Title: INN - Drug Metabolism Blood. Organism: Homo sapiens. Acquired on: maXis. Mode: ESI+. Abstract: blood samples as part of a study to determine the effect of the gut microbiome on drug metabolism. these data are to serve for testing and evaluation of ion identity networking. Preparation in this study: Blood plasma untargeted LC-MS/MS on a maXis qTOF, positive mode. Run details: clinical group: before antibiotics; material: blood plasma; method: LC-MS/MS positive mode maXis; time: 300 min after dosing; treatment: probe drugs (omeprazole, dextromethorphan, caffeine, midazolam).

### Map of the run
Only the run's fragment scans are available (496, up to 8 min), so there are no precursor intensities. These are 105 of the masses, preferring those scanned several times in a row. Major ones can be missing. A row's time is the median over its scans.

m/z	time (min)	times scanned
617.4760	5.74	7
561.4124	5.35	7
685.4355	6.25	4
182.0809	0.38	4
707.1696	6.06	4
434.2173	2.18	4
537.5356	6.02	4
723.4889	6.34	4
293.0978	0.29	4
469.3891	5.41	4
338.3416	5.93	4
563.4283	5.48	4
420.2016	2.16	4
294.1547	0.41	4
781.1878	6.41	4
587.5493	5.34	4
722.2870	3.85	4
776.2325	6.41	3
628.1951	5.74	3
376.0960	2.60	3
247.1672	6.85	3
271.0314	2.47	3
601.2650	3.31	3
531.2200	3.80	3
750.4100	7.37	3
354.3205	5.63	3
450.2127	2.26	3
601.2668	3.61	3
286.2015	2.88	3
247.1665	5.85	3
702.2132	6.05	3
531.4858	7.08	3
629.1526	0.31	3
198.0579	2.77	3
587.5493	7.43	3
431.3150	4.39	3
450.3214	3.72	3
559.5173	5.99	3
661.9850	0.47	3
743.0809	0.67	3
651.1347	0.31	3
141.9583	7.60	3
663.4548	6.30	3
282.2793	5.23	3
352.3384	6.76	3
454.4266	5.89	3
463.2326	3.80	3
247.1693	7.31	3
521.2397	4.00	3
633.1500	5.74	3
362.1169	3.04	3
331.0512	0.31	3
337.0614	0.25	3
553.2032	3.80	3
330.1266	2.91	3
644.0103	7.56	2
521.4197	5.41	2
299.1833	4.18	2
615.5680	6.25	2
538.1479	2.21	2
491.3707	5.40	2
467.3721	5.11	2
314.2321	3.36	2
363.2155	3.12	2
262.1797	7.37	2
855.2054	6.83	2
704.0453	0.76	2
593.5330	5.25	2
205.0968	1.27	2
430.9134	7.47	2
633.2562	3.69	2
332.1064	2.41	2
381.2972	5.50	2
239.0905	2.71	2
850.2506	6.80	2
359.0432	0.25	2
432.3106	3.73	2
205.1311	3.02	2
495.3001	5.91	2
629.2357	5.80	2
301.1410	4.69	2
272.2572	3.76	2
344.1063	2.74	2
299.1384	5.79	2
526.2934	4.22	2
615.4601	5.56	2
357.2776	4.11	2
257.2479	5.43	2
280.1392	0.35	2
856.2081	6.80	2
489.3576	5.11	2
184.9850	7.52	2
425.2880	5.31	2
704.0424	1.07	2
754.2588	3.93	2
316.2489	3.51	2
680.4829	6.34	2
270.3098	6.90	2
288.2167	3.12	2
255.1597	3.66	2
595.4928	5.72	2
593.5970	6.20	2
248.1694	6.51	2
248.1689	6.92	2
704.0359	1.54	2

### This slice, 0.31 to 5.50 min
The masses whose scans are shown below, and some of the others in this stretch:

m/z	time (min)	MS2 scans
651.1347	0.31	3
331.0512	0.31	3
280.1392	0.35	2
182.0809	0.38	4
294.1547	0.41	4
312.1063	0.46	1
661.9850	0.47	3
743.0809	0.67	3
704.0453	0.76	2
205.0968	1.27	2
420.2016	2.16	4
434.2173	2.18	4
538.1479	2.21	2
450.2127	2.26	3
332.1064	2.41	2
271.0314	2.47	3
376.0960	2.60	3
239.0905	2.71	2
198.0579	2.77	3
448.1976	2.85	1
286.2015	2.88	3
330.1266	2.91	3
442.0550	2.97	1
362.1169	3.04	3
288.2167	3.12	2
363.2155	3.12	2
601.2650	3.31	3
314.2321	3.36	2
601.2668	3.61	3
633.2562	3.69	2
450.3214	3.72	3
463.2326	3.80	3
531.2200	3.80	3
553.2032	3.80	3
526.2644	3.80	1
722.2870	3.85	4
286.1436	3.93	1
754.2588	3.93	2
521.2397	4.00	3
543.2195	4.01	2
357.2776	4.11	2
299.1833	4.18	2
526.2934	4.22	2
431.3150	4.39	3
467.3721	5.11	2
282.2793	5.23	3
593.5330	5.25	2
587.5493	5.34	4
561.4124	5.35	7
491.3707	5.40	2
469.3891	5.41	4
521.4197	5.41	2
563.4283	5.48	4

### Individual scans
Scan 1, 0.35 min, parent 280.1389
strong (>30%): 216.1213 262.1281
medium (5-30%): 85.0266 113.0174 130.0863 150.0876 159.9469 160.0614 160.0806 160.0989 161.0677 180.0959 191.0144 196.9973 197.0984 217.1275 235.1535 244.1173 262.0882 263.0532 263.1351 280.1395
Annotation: Ion C11H22NO7+, likely [M+H]+ of C11H21NO7; structure open. (p = 0.94).
Chance of each structure for C11H21NO7 [M+H]+: 0.07 N-(1-Deoxy-1-fructosyl)valine, CC(C)C(NCC1(O)OC(CO)C(O)C1O)C(=O)O | 0.07 CC(C)C(NC(C=O)C(O)C(O)C(O)CO)C(=O)O | 0.04 N-(1-deoxy-fructopyranos-1-yl)-valine betaine, CC(C)C(NCC1(O)OCC(O)C(O)C1O)C(=O)O | 0.82 none of these
Peak assignments: 85.0266 C4H5O2+ | 130.0863 C6H12NO2+ | 160.0614 C6H10NO4+ | 216.1213 C10H18NO4+ (loss of CH2O2 + H2O) | 244.1173 C11H18NO5+ (loss of 2 H2O) | 262.1281 C11H20NO6+ (loss of H2O) | 280.1395 C11H22NO7+ (precursor)

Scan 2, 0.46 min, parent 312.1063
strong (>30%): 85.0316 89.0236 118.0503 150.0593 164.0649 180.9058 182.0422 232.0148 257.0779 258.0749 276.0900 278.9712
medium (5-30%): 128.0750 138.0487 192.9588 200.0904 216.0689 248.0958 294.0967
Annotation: Neutral losses: H2O to 294.0967, 3 H2O to 258.0749. No formula scored well. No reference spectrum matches.

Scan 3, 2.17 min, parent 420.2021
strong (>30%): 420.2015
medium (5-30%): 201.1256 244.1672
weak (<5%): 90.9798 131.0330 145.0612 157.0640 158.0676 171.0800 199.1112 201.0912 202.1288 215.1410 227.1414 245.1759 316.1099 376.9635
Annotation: The ion is C22H30NO7+. (p = 1.00). Likely class: Morphinans.
Peak assignments: 131.0330 C5H7O4+ | 157.0640 C11H9O+ | 171.0800 C12H11O+ | 199.1112 C14H15O+ | 201.0912 C13H13O2+ | 201.1256 C14H17O+ | 215.1410 C15H19O+ | 227.1414 C16H19O+ | 245.1759 C13H25O4+ | 420.2015 C22H30NO7+ (precursor)

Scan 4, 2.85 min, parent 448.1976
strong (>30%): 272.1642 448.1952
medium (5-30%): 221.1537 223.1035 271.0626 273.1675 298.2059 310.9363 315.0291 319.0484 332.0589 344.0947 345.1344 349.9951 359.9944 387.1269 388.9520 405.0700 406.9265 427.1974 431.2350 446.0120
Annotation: Neutral losses: C6H8O6 to 272.1642. No formula scored well. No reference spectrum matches.

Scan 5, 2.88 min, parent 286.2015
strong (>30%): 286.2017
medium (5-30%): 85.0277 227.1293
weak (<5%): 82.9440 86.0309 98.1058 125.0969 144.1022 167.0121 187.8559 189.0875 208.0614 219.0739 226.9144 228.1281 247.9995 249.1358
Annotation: Level 3: CAR 8:1 | C15H27NO4 | [M+H]+.
Peak assignments: 85.0277 C4H5O2+ | 125.0969 C8H13O+ | 144.1022 C7H14NO2+ | 227.1293 C12H19O4+ (loss of C3H9N) | 286.2017 C15H28NO4+ (precursor)

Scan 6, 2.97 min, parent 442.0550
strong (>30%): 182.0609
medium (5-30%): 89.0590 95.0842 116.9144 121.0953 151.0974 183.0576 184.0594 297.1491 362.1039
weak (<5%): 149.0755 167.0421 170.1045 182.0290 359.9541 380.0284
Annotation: Fragments with one fitting formula: 121.0953 C4H13N2O2+, 89.0590 C4H9O2+. No formula scored well. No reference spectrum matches.

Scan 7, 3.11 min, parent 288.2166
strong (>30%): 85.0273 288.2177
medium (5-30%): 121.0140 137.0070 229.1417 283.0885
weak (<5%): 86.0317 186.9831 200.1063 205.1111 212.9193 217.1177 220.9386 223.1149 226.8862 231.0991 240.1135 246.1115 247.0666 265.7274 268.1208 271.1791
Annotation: The ion is C15H30NO4+. (p = 0.95).
Peak assignments: 85.0273 C4H5O2+ | 229.1417 C12H21O4+ (loss of C3H9N) | 288.2177 C15H30NO4+ (precursor)

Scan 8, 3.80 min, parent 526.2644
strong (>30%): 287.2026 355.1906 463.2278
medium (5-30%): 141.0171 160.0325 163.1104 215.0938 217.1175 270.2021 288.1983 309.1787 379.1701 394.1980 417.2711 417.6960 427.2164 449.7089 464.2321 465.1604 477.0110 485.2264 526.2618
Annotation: Best ion formula, uncertain: C26H40NO10+. Another ion of the same compound would help confirm this. (p = 0.78).
Peak assignments: 141.0171 C6H5O4+ | 163.1104 C11H15O+ | 287.2026 C19H27O2+ | 288.1983 C18H26NO2+ | 427.2164 C25H31O6+ | 463.2278 C25H35O8+ (loss of CH5NO2) | 526.2618 C26H40NO10+ (precursor)

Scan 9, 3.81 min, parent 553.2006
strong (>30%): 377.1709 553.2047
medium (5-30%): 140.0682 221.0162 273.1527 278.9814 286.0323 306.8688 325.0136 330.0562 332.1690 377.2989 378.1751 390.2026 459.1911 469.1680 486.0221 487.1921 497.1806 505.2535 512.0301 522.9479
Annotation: Neutral losses: C6H8O6 to 377.1709. No formula scored well. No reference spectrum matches.

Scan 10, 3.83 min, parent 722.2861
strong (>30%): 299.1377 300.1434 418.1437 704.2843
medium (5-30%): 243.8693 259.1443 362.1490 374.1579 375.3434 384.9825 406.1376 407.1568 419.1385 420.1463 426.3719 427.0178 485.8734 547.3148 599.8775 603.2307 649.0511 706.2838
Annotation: Tentative formulas, best first: C31H48NO18+ 0.25. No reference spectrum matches.

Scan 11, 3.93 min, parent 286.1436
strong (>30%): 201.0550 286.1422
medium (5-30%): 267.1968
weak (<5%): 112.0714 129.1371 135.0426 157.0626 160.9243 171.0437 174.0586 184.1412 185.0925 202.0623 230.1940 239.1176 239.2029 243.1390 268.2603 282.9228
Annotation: The ion is C17H20NO3+. (p = 0.99).
Peak assignments: 135.0426 C8H7O2+ | 171.0437 C11H7O2+ | 201.0550 C12H9O3+ (loss of C5H11N) | 243.1390 C16H19O2+ (loss of HNCO) | 286.1422 C17H20NO3+ (precursor)

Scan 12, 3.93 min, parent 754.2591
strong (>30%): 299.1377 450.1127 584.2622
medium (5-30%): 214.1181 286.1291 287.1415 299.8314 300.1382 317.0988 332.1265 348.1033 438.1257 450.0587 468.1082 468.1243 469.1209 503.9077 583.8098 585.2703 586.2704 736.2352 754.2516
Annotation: Tentative formulas, best first: C34H44NO18+ 0.19. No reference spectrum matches.

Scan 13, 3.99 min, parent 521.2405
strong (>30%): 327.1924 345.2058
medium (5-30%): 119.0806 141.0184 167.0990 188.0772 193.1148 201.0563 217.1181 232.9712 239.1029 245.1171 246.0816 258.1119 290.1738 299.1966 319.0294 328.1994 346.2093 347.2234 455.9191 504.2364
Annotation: Ion C27H37O10+, likely [M+H]+ of C27H36O10; structure open. A better scan would help confirm this. (p = 0.81).
Chance of each structure for C27H36O10 [M+H]+: 0.20 CCCCCc1cc(O)c2c(c1)OC(C)(C)C1CCC(C(=O)OC3OC(C(=O)O)C(O)C(O)C3O)=CC21 | 0.03 CCCCCc1cc(OC2OC(C(=O)O)C(O)C(O)C2O)c2c(c1)OC(C)(C)C1CCC(C(=O)O)=CC21 | 0.77 none of these
Peak assignments: 141.0184 C6H5O4+ | 201.0563 C12H9O3+ | 245.1171 C15H17O3+ | 327.1924 C21H27O3+ | 345.2058 C21H29O4+ | 347.2234 C21H31O4+

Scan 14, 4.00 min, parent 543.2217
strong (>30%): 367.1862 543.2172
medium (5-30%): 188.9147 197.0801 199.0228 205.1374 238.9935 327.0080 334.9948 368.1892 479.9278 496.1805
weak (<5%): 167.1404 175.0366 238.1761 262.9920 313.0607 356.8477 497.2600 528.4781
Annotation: Elutes with scan 13, and together they fit one molecule, C27H36O10, as [M+H]+ there and [M+Na]+ here. The ion is then C27H36NaO10+.
Peak assignments: 167.1404 C9H20NaO+ | 175.0366 C8H8NaO3+ | 327.0080 C14H8NaO8+ | 367.1862 C21H28NaO4+ | 543.2172 C27H36NaO10+ (precursor)

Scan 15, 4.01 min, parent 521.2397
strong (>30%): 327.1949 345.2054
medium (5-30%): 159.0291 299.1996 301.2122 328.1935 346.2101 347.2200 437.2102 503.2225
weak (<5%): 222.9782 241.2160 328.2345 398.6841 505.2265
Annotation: Ion C27H37O10+, likely [M+H]+ of C27H36O10; structure open. (p = 0.74).
Chance of each structure for C27H36O10 [M+H]+: 0.22 CCCCCc1cc(O)c2c(c1)OC(C)(C)C1CCC(C(=O)OC3OC(C(=O)O)C(O)C(O)C3O)=CC21 | 0.78 none of these
Peak assignments: 159.0291 C6H7O5+ | 241.2160 C15H29O2+ | 299.1996 C20H27O2+ | 327.1949 C21H27O3+ | 345.2054 C21H29O4+ | 347.2200 C21H31O4+ | 503.2225 C27H35O9+ (loss of H2O)

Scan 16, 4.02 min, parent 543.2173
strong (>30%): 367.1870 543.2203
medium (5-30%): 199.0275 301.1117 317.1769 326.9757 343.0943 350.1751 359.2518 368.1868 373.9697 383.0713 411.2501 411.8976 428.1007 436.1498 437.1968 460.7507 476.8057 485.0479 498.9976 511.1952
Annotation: Comes out with scan 13, and the two masses fit one molecule, C27H36O10, as [M+H]+ there and [M+Na]+ here. That would make the ion C27H36NaO10+.
Peak assignments: 301.1117 C10H21O10+ | 317.1769 C19H25O4+ | 367.1870 C21H28NaO4+ | 383.0713 C18H16NaO8+ | 511.1952 C26H32NaO9+ (loss of CH4O) | 543.2203 C27H36NaO10+ (precursor)

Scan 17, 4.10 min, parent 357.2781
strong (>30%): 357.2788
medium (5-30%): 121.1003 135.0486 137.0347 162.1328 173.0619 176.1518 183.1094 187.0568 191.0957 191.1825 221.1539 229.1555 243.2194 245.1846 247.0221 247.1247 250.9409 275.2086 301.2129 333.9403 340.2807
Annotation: The ion is C24H37O2+. A better scan would help confirm this. Much of the strong signal is not assigned to this ion.

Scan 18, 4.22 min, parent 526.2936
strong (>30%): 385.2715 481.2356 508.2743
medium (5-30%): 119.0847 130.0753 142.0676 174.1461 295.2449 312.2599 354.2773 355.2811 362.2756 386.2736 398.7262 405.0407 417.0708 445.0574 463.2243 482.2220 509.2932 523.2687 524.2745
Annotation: Best ion formula, uncertain: C27H45NO7P+.

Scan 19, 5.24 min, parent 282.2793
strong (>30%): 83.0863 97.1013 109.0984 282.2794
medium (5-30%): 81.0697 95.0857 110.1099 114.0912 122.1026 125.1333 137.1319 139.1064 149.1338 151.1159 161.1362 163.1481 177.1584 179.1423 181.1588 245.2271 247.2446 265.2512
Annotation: The ion is C18H36NO+. (p = 0.97).
Peak assignments: 81.0697 C6H9+ | 83.0863 C6H11+ | 95.0857 C7H11+ | 97.1013 C7H13+ | 114.0912 C6H12NO+ | 125.1333 C9H17+ | 137.1319 C10H17+ | 149.1338 C11H17+ | 181.1588 C12H21O+ | 247.2446 C18H31+ (loss of H2O + NH3) | 265.2512 C18H33O+ (loss of NH3) | 282.2794 C18H36NO+ (precursor)

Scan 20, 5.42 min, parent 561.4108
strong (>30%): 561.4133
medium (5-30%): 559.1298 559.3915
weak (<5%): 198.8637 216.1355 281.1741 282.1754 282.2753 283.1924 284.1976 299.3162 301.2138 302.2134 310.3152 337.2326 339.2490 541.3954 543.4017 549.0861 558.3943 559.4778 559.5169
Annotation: Best ion formula, uncertain: C32H58NaO6+. A better scan would help confirm this.

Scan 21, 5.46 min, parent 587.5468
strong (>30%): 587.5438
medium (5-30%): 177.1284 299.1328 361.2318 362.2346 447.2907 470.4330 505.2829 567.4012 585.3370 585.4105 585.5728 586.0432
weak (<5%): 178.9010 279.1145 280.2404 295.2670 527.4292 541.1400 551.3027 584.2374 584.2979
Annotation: The ion is C36H72N2NaO2+. Another ion of the same compound would help confirm this.

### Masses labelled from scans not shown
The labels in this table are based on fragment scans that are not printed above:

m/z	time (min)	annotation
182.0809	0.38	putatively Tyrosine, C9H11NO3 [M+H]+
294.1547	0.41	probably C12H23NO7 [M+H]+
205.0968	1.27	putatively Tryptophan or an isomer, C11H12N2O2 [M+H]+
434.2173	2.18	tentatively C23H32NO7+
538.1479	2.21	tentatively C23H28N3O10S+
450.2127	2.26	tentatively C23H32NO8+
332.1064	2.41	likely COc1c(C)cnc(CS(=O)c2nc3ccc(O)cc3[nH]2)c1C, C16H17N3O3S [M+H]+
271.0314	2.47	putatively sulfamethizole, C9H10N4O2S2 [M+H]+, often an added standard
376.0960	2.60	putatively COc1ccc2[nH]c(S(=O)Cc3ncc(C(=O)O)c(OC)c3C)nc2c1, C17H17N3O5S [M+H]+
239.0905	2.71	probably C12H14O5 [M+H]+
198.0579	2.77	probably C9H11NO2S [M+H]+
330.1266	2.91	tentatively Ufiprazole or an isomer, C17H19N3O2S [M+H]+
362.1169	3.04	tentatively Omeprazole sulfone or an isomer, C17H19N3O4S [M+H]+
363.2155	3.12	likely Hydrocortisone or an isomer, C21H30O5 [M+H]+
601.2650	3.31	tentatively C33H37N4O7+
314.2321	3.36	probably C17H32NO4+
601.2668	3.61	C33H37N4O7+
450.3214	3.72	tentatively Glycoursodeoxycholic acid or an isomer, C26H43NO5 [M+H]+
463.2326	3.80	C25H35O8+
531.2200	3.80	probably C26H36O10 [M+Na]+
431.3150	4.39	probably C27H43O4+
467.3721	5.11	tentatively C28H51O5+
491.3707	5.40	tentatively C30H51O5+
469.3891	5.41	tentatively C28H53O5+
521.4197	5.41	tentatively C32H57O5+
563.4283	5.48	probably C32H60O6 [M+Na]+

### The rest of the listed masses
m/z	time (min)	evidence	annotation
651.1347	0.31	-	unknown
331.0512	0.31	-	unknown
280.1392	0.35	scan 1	probably C11H21NO7 [M+H]+
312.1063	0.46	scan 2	unknown
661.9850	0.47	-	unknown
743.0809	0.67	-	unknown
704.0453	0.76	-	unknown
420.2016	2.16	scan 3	C22H30NO7+
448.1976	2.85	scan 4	unknown
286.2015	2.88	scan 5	CAR 8:1, C15H27NO4 [M+H]+
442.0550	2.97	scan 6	unknown
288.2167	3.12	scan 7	C15H30NO4+
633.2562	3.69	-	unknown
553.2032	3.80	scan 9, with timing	probably [M+2Na-H]+ of the molecule that gives 531.2200 (C26H36O10)
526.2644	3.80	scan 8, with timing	probably [M+NH4]+ of the molecule that gives 531.2200 (C26H36O10)
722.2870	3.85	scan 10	unknown
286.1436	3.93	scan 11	C17H20NO3+
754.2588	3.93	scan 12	unknown
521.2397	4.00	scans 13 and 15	probably C27H36O10 [M+H]+
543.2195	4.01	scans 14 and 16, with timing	probably [M+Na]+ of the molecule that gives 521.2397 (C27H36O10)
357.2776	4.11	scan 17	probably C24H37O2+ (the spectrum may be mixed)
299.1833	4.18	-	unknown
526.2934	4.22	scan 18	tentatively C27H45NO7P+
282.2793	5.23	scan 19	C18H36NO+
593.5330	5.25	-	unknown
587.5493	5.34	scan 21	probably C36H72N2NaO2+
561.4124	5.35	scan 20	tentatively C32H58NaO6+

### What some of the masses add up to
- At 3.80 min, 3 masses probably come from one molecule, C26H36O10: 531.2200 [M+Na]+, 526.2644 [M+NH4]+ and 553.2032 [M+2Na-H]+.
- At 4.00 min, 2 masses probably come from one molecule, C27H36O10: 521.2397 [M+H]+ and 543.2195 [M+Na]+.